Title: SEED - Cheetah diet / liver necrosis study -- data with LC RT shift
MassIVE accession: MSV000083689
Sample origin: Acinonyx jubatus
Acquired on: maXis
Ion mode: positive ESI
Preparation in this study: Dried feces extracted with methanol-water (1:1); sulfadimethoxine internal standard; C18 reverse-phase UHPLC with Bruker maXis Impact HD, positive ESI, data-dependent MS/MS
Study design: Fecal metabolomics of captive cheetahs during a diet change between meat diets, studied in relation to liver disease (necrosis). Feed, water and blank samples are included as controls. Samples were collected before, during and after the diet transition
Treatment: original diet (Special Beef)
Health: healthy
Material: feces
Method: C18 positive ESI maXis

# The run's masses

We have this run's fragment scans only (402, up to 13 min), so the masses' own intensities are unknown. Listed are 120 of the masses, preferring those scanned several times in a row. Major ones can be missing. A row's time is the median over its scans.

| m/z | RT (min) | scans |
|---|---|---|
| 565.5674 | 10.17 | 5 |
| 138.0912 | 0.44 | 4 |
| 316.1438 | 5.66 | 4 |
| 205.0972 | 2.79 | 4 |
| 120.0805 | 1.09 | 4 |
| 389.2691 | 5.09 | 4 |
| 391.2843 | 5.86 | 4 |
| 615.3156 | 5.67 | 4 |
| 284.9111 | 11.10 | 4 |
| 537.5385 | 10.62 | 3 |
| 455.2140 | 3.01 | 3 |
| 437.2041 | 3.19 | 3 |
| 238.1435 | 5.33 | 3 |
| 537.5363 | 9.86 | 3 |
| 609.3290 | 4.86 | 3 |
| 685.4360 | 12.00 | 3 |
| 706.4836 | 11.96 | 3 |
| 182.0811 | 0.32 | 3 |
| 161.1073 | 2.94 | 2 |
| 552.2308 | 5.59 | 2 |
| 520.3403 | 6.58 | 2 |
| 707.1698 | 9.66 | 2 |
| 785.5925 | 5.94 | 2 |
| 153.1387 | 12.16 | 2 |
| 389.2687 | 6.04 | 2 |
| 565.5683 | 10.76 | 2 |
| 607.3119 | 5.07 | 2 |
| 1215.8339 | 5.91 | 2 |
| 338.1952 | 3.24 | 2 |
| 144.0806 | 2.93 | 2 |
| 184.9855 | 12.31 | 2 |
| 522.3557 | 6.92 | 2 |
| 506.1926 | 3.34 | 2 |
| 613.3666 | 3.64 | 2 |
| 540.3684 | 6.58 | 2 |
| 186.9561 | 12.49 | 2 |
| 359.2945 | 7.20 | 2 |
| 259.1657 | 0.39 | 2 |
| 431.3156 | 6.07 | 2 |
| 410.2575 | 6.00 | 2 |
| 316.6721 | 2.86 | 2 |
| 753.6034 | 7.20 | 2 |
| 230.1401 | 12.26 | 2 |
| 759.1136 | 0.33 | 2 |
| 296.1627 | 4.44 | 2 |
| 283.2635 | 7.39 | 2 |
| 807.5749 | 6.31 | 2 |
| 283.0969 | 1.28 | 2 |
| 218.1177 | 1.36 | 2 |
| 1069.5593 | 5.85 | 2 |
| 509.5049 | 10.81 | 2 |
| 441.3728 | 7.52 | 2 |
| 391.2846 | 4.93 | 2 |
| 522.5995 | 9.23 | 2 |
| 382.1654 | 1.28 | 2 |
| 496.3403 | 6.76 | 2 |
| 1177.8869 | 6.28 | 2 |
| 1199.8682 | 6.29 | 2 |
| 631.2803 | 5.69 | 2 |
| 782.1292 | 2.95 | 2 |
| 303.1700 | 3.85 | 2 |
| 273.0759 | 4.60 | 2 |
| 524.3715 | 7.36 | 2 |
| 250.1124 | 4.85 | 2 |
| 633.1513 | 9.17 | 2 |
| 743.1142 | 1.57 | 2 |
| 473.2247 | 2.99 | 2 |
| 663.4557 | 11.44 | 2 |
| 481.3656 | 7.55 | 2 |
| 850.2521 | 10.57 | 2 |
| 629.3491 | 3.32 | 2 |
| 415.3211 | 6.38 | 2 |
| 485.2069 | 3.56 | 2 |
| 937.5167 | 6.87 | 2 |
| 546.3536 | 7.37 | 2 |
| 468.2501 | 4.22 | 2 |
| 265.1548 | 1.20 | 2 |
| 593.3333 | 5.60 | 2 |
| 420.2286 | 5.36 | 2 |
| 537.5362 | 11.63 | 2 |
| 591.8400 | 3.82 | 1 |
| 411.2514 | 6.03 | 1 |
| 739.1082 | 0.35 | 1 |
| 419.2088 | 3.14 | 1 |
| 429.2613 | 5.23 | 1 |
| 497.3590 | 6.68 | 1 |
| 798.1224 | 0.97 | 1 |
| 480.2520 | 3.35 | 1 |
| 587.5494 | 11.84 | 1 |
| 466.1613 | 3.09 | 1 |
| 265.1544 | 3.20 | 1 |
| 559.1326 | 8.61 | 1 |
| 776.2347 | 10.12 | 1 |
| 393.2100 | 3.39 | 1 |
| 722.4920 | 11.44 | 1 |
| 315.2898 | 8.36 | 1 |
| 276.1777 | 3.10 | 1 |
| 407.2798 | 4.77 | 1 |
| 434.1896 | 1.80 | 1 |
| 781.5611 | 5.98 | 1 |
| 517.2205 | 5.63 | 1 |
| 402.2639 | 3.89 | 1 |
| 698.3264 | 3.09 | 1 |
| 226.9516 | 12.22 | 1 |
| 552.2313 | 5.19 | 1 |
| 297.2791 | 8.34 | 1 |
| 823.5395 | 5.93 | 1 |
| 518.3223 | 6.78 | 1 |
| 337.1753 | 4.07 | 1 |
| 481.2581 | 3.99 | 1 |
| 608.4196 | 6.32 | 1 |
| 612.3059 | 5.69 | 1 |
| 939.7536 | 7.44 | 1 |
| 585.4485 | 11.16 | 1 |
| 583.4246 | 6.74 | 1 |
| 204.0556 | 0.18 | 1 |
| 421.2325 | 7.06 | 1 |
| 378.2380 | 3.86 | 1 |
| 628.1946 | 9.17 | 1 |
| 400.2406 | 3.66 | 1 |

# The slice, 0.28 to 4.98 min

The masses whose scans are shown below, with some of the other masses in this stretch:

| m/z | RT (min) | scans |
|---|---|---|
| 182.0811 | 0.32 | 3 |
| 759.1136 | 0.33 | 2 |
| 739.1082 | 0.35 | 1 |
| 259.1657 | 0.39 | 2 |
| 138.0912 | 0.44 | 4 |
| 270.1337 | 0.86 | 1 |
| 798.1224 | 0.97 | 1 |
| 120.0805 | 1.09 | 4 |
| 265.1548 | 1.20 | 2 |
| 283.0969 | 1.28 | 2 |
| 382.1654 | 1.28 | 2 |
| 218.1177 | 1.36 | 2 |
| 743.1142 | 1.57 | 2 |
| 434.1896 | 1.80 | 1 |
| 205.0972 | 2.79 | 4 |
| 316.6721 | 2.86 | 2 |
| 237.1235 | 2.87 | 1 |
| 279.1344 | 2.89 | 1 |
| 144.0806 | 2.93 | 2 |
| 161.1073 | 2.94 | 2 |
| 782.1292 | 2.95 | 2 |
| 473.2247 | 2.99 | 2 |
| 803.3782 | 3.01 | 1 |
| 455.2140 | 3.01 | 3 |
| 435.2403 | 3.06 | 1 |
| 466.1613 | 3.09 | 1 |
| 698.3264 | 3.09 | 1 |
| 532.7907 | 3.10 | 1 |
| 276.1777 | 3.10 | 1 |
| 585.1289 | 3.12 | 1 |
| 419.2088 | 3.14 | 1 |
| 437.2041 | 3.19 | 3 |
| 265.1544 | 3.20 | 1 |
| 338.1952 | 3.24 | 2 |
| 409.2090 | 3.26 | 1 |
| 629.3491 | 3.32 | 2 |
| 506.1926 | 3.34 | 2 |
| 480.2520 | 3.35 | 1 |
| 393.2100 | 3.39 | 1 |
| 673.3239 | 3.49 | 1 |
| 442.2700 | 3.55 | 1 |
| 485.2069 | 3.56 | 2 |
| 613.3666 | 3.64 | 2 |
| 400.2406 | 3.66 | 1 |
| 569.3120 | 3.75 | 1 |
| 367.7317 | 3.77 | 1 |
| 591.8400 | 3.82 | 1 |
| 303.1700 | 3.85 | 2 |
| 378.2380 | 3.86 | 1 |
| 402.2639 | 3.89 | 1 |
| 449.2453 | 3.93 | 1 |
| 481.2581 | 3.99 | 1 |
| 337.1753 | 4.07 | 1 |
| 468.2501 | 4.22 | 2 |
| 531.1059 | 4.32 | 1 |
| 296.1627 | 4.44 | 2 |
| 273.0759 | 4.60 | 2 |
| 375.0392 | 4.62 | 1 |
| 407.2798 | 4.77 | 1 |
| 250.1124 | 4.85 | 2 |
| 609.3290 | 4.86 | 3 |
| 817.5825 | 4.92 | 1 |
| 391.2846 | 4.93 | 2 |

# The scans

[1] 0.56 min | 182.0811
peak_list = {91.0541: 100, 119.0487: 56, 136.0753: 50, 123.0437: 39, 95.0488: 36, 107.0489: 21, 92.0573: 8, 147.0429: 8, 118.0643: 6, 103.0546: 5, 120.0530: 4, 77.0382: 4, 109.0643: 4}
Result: [M+H]+, C9H11NO3, NC(Cc1ccc(O)cc1)C(=O)O, Tyrosine [level 2].
Peak assignments:
- m/z 77.0382 C6H5+ phenyl
- m/z 91.0541 C7H7+ benzyl/tropylium
- m/z 95.0488 C6H7O+ from *c1ccc(O)cc1
- m/z 103.0546 C8H7+ (loss of CH5NO3)
- m/z 107.0489 C7H7O+ hydroxybenzyl
- m/z 109.0643 C7H9O+ from *Cc1ccc(O)cc1
- m/z 118.0643 C8H8N+ (loss of CH2O2 + H2O)
- m/z 119.0487 C8H7O+ (loss of CH5NO2)
- m/z 123.0437 C7H7O2+ (loss of C2H5NO)
- m/z 136.0753 C8H10NO+ tyrosine immonium
- m/z 147.0429 C9H7O2+ (loss of H2O + NH3)

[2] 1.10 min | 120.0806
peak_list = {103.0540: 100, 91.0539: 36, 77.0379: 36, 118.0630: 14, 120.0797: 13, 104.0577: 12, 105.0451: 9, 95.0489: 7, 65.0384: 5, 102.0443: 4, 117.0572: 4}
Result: Composition C8H10N+; not identified further. (p = 1.00).
Peak assignments:
- m/z 65.0384 C5H5+ (loss of C3H5N)
- m/z 77.0379 C6H5+ (loss of C2H5N)
- m/z 91.0539 C7H7+ (loss of CH3N)
- m/z 103.0540 C8H7+ (loss of NH3)
- m/z 120.0797 C8H10N+ (precursor)

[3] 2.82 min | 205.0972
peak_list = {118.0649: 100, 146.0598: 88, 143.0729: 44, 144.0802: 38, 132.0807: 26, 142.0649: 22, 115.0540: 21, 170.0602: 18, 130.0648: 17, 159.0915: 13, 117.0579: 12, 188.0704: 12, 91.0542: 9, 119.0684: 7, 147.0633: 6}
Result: C11H12N2O2, seen as [M+H]+. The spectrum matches Tryptophan, NC(Cc1c[nH]c2ccccc12)C(=O)O (MSI level 2).
Peak assignments:
- m/z 91.0542 C7H7+
- m/z 115.0540 C9H7+ (loss of C2H6N2O2)
- m/z 117.0579 C8H7N+•
- m/z 118.0649 C8H8N+ from *c1c[nH]c2ccccc12
- m/z 130.0648 C9H8N+ indolylmethyl (quinolinium)
- m/z 132.0807 C9H10N+ from *Cc1c[nH]c2ccccc12
- m/z 142.0649 C10H8N+ (loss of CH5NO2)
- m/z 143.0729 C10H9N+•
- m/z 144.0802 C10H10N+ (loss of CH3NO2)
- m/z 146.0598 C9H8NO+ (loss of C2H5NO)
- m/z 159.0915 C10H11N2+ tryptophan immonium
- m/z 170.0602 C11H8NO+ (loss of H2O + NH3)
- m/z 188.0704 C11H10NO2+ (loss of NH3)

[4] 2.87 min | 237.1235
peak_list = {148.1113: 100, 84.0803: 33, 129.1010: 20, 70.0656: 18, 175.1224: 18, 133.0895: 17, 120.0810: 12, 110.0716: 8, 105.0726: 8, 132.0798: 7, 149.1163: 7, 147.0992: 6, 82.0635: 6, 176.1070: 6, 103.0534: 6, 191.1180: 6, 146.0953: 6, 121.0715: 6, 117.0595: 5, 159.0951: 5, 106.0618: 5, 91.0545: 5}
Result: Composition C12H17N2O3+; not identified further. (p = 0.99).
Peak assignments:
- m/z 70.0656 C4H8N+
- m/z 84.0803 C5H10N+
- m/z 91.0545 C7H7+
- m/z 103.0534 C8H7+
- m/z 120.0810 C8H10N+
- m/z 132.0798 C9H10N+
- m/z 146.0953 C10H12N+ (loss of C2H5NO3)
- m/z 148.1113 C10H14N+ (loss of C2H3NO3)
- m/z 175.1224 C11H15N2+ (loss of CH2O3)
- m/z 176.1070 C11H14NO+ (loss of CH3NO2)
- m/z 191.1180 C11H15N2O+ (loss of CH2O2)

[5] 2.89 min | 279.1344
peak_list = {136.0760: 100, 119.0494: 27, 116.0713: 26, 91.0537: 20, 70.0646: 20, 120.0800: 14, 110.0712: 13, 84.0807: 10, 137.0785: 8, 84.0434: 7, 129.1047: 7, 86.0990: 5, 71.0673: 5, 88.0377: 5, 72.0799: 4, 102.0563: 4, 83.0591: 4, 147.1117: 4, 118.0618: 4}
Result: tyrosyl-proline, NC(Cc1ccc(O)cc1)C(=O)N1CCCC1C(=O)O or a close isomer (C14H18N2O4, [M+H]+). (p = 0.92). Likely class: Carboxylic acids and derivatives.
Peak assignments:
- m/z 70.0646 C4H8N+
- m/z 72.0799 C4H10N+
- m/z 84.0434 C4H6NO+
- m/z 84.0807 C5H10N+
- m/z 91.0537 C7H7+
- m/z 116.0713 C5H10NO2+
- m/z 119.0494 C8H7O+
- m/z 120.0800 C8H10N+
- m/z 136.0760 C8H10NO+
- m/z 147.1117 C6H15N2O2+

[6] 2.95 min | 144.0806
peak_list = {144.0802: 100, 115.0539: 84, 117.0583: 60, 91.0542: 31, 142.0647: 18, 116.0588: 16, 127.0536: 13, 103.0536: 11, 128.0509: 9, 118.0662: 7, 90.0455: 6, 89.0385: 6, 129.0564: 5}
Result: Composition C10H10N+; not identified further. (p = 1.00). Likely class: Indoles and derivatives.
Peak assignments:
- m/z 89.0385 C7H5+ (loss of C3H5N)
- m/z 91.0542 C7H7+ (loss of C3H3N)
- m/z 103.0536 C8H7+ (loss of C2H3N)
- m/z 115.0539 C9H7+ (loss of CH3N)
- m/z 127.0536 C10H7+ (loss of NH3)
- m/z 144.0802 C10H10N+ (precursor)

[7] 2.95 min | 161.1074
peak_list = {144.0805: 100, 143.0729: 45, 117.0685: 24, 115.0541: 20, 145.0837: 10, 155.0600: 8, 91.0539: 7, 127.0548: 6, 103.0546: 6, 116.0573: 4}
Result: [M+H]+ of C10H12N2, probably Tryptamine, NCCc1c[nH]c2ccccc12. (p = 0.83). Likely class: Indoles and derivatives.
Peak assignments:
- m/z 91.0539 C7H7+ (loss of C3H6N2)
- m/z 103.0546 C8H7+ (loss of C2H6N2)
- m/z 115.0541 C9H7+ (loss of CH6N2)
- m/z 143.0729 C10H9N+•
- m/z 144.0805 C10H10N+ (loss of NH3)
Candidates for C10H12N2 [M+H]+, with the chance of each:
- 0.83 Tryptamine, NCCc1c[nH]c2ccccc12
- 0.17 something else

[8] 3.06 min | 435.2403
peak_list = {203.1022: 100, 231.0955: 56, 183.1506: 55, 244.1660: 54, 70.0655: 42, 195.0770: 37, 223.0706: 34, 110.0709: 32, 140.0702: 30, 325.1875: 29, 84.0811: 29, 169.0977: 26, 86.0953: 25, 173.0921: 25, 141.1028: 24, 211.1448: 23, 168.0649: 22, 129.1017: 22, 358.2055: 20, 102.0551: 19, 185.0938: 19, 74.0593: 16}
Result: Likely magnesium adduct ion: MgC15H38N3O8Na+. (p = 0.59)

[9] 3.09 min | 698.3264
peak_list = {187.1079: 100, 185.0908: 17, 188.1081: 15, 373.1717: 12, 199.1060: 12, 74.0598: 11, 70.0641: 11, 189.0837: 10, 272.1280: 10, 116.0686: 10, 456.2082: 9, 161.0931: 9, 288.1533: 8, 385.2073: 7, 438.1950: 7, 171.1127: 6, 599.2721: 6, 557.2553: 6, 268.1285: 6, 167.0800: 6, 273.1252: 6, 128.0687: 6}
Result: Fragments with one fitting formula: 171.1127 C8H15N2O2+, 74.0598 C3H8NO+.

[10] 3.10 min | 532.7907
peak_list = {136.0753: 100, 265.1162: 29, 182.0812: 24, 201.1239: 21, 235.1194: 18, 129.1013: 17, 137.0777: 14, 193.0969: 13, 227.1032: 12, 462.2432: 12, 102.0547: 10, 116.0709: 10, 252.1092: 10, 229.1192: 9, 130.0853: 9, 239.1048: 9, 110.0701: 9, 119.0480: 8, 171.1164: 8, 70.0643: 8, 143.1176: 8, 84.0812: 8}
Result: Fragments with one fitting formula: 171.1164 C13H15+, 143.1176 C7H15N2O+, 136.0753 C8H10NO+, 116.0709 C5H10NO2+, 102.0547 C4H8NO2+, 84.0812 C5H10N+. Often a marker: 136.0753 (tyrosine immonium); isomers are possible.

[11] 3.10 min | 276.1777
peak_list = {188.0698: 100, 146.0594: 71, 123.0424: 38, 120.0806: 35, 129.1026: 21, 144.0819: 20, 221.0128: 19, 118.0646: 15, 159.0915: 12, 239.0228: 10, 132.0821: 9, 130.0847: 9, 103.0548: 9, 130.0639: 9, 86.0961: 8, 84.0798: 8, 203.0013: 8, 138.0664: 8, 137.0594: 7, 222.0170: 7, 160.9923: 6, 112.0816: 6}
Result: Fragments with one fitting formula: 138.0664 C6H8N3O+, 120.0806 C8H10N+, 118.0646 C8H8N+, 86.0961 C5H12N+. Often a marker: 120.0806 (phenylalanine immonium); isomers are possible.

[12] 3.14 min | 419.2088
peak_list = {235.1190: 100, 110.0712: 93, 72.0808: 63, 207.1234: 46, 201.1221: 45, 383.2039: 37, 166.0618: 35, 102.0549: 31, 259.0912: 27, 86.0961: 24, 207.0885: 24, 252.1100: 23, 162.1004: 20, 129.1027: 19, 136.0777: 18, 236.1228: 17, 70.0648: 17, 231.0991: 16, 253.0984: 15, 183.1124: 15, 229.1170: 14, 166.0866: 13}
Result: Fragments with one fitting formula: 166.0866 C9H12NO2+, 110.0712 C5H8N3+, 102.0549 C4H8NO2+, 86.0961 C5H12N+, 72.0808 C4H10N+, 70.0648 C4H8N+. Often a marker: 110.0712 (histidine immonium), 86.0961 (leucine or isoleucine immonium), 70.0648 (proline immonium); isomers are possible.

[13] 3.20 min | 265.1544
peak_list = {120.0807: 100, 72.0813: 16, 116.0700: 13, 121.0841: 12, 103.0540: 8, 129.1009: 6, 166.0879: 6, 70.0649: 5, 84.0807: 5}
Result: C14H21N2O3+; most likely C14H20N2O3 as [M+H]+. No structure assigned. (p = 0.99). Likely class: Carboxylic acids and derivatives.
Peak assignments:
- m/z 70.0649 C4H8N+
- m/z 72.0813 C4H10N+
- m/z 84.0807 C5H10N+
- m/z 103.0540 C8H7+
- m/z 116.0700 C5H10NO2+
- m/z 120.0807 C8H10N+

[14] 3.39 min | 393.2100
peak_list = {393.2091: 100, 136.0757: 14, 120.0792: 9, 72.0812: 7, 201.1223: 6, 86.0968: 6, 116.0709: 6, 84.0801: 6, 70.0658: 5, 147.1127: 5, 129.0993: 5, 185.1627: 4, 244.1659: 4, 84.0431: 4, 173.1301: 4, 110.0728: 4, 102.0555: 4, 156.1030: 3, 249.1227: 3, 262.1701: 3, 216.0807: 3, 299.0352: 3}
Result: Best ion formula, uncertain: C17H30N4NaO5+. Another ion of the same compound would help confirm this. (p = 0.67).
Peak assignments:
- m/z 70.0658 C4H8N+
- m/z 72.0812 C4H10N+
- m/z 84.0801 C5H10N+
- m/z 86.0968 C5H12N+
- m/z 102.0555 C4H8NO2+
- m/z 116.0709 C5H10NO2+
- m/z 120.0792 C6H11NNa+
- m/z 136.0757 C8H10NO+
- m/z 147.1127 C6H15N2O2+
- m/z 201.1223 C9H17N2O3+
- m/z 216.0807 C16H10N+
- m/z 249.1227 C13H17N2O3+
- m/z 393.2091 C17H30N4NaO5+ (precursor)

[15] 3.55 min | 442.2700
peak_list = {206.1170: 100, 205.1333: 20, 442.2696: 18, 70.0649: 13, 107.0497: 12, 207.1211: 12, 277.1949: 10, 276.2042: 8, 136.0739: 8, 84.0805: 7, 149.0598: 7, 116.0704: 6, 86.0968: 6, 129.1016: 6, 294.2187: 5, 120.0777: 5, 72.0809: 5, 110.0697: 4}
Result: C25H36N3O4+; most likely C25H35N3O4 as [M+H]+. No structure assigned. (p = 0.82). Likely class: Phenols.
Peak assignments:
- m/z 70.0649 C4H8N+
- m/z 72.0809 C4H10N+
- m/z 84.0805 C5H10N+
- m/z 86.0968 C5H12N+
- m/z 107.0497 C7H7O+
- m/z 116.0704 C5H10NO2+
- m/z 129.1016 C6H13N2O+
- m/z 149.0598 C9H9O2+
- m/z 205.1333 C12H17N2O+
- m/z 206.1170 C12H16NO2+
- m/z 277.1949 C21H25+
- m/z 442.2696 C25H36N3O4+ (precursor)
Candidates for C25H35N3O4 [M+H]+, with the chance of each:
- 0.09 O=C(CCc1ccc(O)cc1)NCCCCNCCCNC(=O)CCc1ccc(O)cc1 (in silico)
- 0.08 NCCCCN(CCCNC(=O)CCc1ccc(O)cc1)C(=O)CCc1ccc(O)cc1 (in silico)
- 0.83 something else

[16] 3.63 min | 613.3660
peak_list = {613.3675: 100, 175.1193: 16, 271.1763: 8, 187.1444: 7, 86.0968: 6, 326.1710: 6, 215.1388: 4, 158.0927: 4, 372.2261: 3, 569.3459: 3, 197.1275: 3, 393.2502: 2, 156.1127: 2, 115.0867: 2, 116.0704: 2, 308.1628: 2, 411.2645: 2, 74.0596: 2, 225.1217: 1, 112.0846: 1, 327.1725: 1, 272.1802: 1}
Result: C27H49N8O8+; most likely C27H48N8O8 as [M+H]+. No structure assigned. (p = 0.95). Likely class: Polypeptides.
Peak assignments:
- m/z 74.0596 C3H8NO+
- m/z 86.0968 C5H12N+
- m/z 115.0867 C5H11N2O+
- m/z 116.0704 C5H10NO2+
- m/z 156.1127 C7H14N3O+
- m/z 158.0927 C6H12N3O2+
- m/z 175.1193 C6H15N4O2+
- m/z 187.1444 C9H19N2O2+
- m/z 197.1275 C10H17N2O2+
- m/z 215.1388 C10H19N2O3+
- m/z 271.1763 C12H23N4O3+
- m/z 308.1628 C18H20N4O+•
- m/z 613.3675 C27H49N8O8+ (precursor)

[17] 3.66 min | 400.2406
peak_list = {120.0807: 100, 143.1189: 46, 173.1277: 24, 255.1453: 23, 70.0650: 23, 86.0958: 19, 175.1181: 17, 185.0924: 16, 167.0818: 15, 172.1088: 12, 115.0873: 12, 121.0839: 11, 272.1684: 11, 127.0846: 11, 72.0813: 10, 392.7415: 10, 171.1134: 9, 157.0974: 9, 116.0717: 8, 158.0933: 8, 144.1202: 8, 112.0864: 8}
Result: Fragments with one fitting formula: 167.0818 C8H11N2O2+, 157.0974 C7H13N2O2+, 120.0807 C8H10N+, 112.0864 C5H10N3+, 86.0958 C5H12N+, 70.0650 C4H8N+. Often a marker: 120.0807 (phenylalanine immonium), 86.0958 (leucine or isoleucine immonium), 70.0650 (proline immonium); isomers are possible.

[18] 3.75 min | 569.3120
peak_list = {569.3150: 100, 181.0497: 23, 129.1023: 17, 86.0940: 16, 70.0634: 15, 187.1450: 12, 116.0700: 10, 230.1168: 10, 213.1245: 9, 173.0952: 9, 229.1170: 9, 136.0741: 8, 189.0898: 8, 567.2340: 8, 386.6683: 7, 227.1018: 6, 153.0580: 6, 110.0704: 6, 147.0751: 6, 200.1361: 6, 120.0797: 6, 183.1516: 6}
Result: Fragments with one fitting formula: 129.1023 C6H13N2O+, 116.0700 C5H10NO2+.

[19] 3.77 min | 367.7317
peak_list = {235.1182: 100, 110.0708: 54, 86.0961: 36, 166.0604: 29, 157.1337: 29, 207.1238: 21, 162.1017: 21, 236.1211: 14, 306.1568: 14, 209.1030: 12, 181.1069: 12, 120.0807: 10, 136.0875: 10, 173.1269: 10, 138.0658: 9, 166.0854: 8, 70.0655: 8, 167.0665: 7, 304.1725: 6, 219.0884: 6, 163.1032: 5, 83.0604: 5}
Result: Fragments with one fitting formula: 166.0604 C7H8N3O2+, 157.1337 C8H17N2O+, 138.0658 C6H8N3O+, 120.0807 C8H10N+, 110.0708 C5H8N3+, 86.0961 C5H12N+, 70.0655 C4H8N+. Often a marker: 110.0708 (histidine immonium), 86.0961 (leucine or isoleucine immonium); isomers are possible.

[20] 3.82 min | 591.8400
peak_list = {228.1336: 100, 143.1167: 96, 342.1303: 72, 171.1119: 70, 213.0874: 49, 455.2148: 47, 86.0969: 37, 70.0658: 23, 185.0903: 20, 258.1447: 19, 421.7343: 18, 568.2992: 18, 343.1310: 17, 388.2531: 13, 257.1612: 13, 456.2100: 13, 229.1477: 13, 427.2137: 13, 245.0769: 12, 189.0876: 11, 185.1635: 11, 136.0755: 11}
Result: Fragments with one fitting formula: 136.0755 C8H10NO+.

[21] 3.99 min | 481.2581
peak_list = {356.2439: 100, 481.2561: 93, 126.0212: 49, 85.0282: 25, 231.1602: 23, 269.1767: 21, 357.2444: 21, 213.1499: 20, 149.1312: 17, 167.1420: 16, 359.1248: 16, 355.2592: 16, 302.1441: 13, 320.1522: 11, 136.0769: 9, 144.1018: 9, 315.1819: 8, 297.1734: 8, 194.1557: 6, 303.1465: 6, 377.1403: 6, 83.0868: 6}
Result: C21H41N2O8S+; most likely C21H40N2O8S as [M+H]+. No structure assigned. (p = 0.94). Likely class: Fatty Acyls.
Peak assignments:
- m/z 85.0282 C4H5O2+
- m/z 144.1018 C7H14NO2+
- m/z 167.1420 C11H19O+
- m/z 269.1767 C18H23NO+•
- m/z 297.1734 C13H29O5S+
- m/z 320.1522 C14H26NO5S+
- m/z 355.2592 C19H35N2O4+
- m/z 356.2439 C19H34NO5+
- m/z 481.2561 C21H41N2O8S+ (precursor)
Candidates for C21H40N2O8S [M+H]+, with the chance of each:
- 0.22 C[N+](C)(C)CC(CC(=O)[O-])OC(=O)CCCCCCCCCCC(=O)NCCS(=O)(=O)O (in silico)
- 0.78 something else

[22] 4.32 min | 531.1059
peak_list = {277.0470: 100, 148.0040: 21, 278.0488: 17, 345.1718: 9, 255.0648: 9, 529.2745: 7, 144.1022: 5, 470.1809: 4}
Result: Composition C30H20NaO8+; not identified further. (p = 0.94).
Peak assignments:
- m/z 255.0648 C15H11O4+
- m/z 277.0470 C15H10NaO4+

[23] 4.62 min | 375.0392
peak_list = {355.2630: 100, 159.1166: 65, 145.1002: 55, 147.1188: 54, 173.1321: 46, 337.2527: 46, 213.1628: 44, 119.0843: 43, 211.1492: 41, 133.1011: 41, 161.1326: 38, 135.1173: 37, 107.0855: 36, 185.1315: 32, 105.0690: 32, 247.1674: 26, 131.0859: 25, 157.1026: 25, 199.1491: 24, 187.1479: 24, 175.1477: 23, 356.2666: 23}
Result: Fragments with one fitting formula: 173.1321 C13H17+, 161.1326 C12H17+, 159.1166 C12H15+, 133.1011 C10H13+, 131.0859 C10H11+, 107.0855 C8H11+.

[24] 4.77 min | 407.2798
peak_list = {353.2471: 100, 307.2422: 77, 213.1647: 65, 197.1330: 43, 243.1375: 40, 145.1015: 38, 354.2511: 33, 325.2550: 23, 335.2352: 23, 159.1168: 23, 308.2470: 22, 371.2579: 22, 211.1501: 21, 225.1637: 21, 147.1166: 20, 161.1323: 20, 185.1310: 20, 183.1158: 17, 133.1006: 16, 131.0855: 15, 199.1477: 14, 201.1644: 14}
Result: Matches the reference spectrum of 3-alpha-7-beta-12-keto. Formula C24H38O5, ion [M+H]+, structure CC(CCC(=O)O)C1CCC2C3C(O)CC4CC(O)CCC4(C)C3CC(=O)C12C. Stereochemistry is not determined.
Peak assignments:
- m/z 131.0855 C10H11+
- m/z 133.1006 C10H13+
- m/z 145.1015 C11H13+
- m/z 147.1166 C11H15+
- m/z 159.1168 C12H15+
- m/z 161.1323 C12H17+
- m/z 183.1158 C14H15+
- m/z 197.1330 C15H17+
- m/z 199.1477 C15H19+
- m/z 201.1644 C15H21+
- m/z 307.2422 C23H31+
- m/z 353.2471 C24H33O2+ (loss of 3 H2O)
- m/z 371.2579 C24H35O3+ (loss of 2 H2O)

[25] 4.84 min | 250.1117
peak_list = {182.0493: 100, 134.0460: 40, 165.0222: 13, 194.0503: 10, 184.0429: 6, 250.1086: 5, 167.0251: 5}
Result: C11H16N5S+; most likely C11H15N5S as [M+H]+. No structure assigned. (p = 0.98). Likely class: Imidazopyrimidines.
Peak assignments:
- m/z 134.0460 C5H4N5+
- m/z 165.0222 C6H5N4S+ (loss of C5H11N)
- m/z 182.0493 C6H8N5S+ (loss of C5H8)
Candidates for C11H15N5S [M+H]+, with the chance of each:
- 0.34 N-(3-methylbut-2-enyl)-2-methylsulfanyl-7H-purin-6-amine, CSc1nc(NCC=C(C)C)c2[nH]cnc2n1
- 0.66 something else

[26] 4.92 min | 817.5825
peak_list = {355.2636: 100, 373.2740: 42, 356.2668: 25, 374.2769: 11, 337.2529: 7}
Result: Composition C48H81O10+; not identified further. (p = 1.00). Likely class: Steroids and steroid derivatives.
Peak assignments:
- m/z 337.2529 C24H33O+
- m/z 355.2636 C24H35O2+
- m/z 373.2740 C24H37O3+

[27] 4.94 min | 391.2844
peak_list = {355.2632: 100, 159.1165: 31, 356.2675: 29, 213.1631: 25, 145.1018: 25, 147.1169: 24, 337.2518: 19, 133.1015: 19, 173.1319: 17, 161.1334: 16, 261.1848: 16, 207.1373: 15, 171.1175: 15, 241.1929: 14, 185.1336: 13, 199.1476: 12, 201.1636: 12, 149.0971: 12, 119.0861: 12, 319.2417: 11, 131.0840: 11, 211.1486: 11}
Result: C24H40O5, seen as [M+H-H2O]+. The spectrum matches cholic acid, CC(CCC(=O)O)C1CCC2C3C(O)CC4CC(O)CCC4(C)C3CC(O)C12C (MSI level 2). Ambiguous: 3a,4b,7a-trihydroxy-5b-cholanoic acid (CC(CCC(=O)O)C1CCC2C3C(O)CC4C(O)C(O)CCC4(C)C3CCC12C) fits too. (Lipids and lipid-like molecules / Steroids and steroid derivatives).
Peak assignments:
- m/z 119.0861 C9H11+
- m/z 133.1015 C10H13+
- m/z 145.1018 C11H13+
- m/z 147.1169 C11H15+
- m/z 159.1165 C12H15+
- m/z 171.1175 C13H15+
- m/z 173.1319 C13H17+
- m/z 199.1476 C15H19+
- m/z 201.1636 C15H21+
- m/z 207.1373 C13H19O2+
- m/z 211.1486 C16H19+
- m/z 213.1631 C16H21+
- m/z 261.1848 C17H25O2+
- m/z 319.2417 C24H31+
- m/z 337.2518 C24H33O+ (loss of 3 H2O)
- m/z 355.2632 C24H35O2+ (loss of 2 H2O)

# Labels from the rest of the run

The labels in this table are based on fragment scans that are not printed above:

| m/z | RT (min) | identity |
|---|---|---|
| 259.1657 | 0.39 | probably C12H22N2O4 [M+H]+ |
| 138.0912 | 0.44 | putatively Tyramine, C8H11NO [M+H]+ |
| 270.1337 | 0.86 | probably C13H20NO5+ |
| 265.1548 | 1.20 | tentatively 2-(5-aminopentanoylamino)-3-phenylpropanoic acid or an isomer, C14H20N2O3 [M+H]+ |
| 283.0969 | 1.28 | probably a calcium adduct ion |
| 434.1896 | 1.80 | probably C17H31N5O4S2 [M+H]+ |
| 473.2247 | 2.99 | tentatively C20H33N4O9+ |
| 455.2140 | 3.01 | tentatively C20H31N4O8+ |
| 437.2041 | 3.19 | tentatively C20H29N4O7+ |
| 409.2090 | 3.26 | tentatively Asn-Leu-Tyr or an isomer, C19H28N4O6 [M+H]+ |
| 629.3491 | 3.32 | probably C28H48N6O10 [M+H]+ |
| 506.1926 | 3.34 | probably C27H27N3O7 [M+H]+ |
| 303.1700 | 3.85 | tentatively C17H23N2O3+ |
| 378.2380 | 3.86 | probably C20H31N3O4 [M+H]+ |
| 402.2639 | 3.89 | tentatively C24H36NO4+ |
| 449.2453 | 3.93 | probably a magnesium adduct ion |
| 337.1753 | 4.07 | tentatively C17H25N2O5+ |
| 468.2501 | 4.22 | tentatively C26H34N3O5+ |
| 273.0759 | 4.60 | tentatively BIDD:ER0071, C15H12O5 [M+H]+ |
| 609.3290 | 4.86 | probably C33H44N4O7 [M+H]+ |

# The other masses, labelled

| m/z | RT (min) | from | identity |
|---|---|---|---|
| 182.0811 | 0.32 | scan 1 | putatively Tyrosine, C9H11NO3 [M+H]+ |
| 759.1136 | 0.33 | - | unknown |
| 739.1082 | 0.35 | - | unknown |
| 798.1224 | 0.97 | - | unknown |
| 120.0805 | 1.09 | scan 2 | C8H10N+ |
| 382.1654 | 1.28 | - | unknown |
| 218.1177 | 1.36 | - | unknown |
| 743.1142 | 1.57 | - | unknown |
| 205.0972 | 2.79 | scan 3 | putatively Tryptophan, C11H12N2O2 [M+H]+ |
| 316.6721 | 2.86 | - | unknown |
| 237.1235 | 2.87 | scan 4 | C12H17N2O3+ |
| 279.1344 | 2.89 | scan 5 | tyrosyl-proline or an isomer, C14H18N2O4 [M+H]+ |
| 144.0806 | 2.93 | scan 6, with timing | probably [M+H-NH3]+ of the molecule that gives 161.1073 (likely Tryptamine) |
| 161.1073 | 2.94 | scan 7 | likely Tryptamine, C10H12N2 [M+H]+ |
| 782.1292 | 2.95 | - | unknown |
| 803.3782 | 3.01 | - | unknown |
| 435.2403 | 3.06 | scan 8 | probably a magnesium adduct ion |
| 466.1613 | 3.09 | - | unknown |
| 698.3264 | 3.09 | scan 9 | unknown |
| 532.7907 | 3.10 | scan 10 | unknown |
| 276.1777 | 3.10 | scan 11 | unknown |
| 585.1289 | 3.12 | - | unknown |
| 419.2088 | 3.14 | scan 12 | unknown |
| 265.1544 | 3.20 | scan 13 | probably C14H20N2O3 [M+H]+ |
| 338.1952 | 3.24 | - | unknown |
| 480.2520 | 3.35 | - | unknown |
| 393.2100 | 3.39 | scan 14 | tentatively C17H30N4NaO5+ |
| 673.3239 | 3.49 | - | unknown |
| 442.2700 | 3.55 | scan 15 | probably C25H35N3O4 [M+H]+ |
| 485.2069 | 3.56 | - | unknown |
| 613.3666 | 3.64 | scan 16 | probably C27H48N8O8 [M+H]+ |
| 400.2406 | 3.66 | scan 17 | unknown |
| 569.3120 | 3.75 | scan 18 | unknown |
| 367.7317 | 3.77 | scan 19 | unknown |
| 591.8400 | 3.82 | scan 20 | unknown |
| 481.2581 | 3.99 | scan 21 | probably C21H40N2O8S [M+H]+ |
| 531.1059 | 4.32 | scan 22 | C30H20NaO8+ |
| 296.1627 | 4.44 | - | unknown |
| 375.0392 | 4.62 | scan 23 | unknown |
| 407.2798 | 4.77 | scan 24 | putatively 3-alpha-7-beta-12-keto, C24H38O5 [M+H]+ |
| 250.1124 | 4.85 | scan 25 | probably C11H15N5S [M+H]+ |
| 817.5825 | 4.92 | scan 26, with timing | probably [2M+H]+ of the molecule that gives 391.2846 (putatively cholic acid or an isomer) |
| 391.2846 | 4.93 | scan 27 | putatively cholic acid or an isomer, C24H40O5 [M+H-H2O]+ |

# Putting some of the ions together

- At 2.94 min, 2 masses probably come from one molecule, likely Tryptamine (C10H12N2): 161.1073 [M+H]+ and 144.0806 [M+H-NH3]+.
- At 4.93 min, 2 masses probably come from one molecule, putatively cholic acid or an isomer (C24H40O5): 391.2846 [M+H-H2O]+ and 817.5825 [2M+H]+.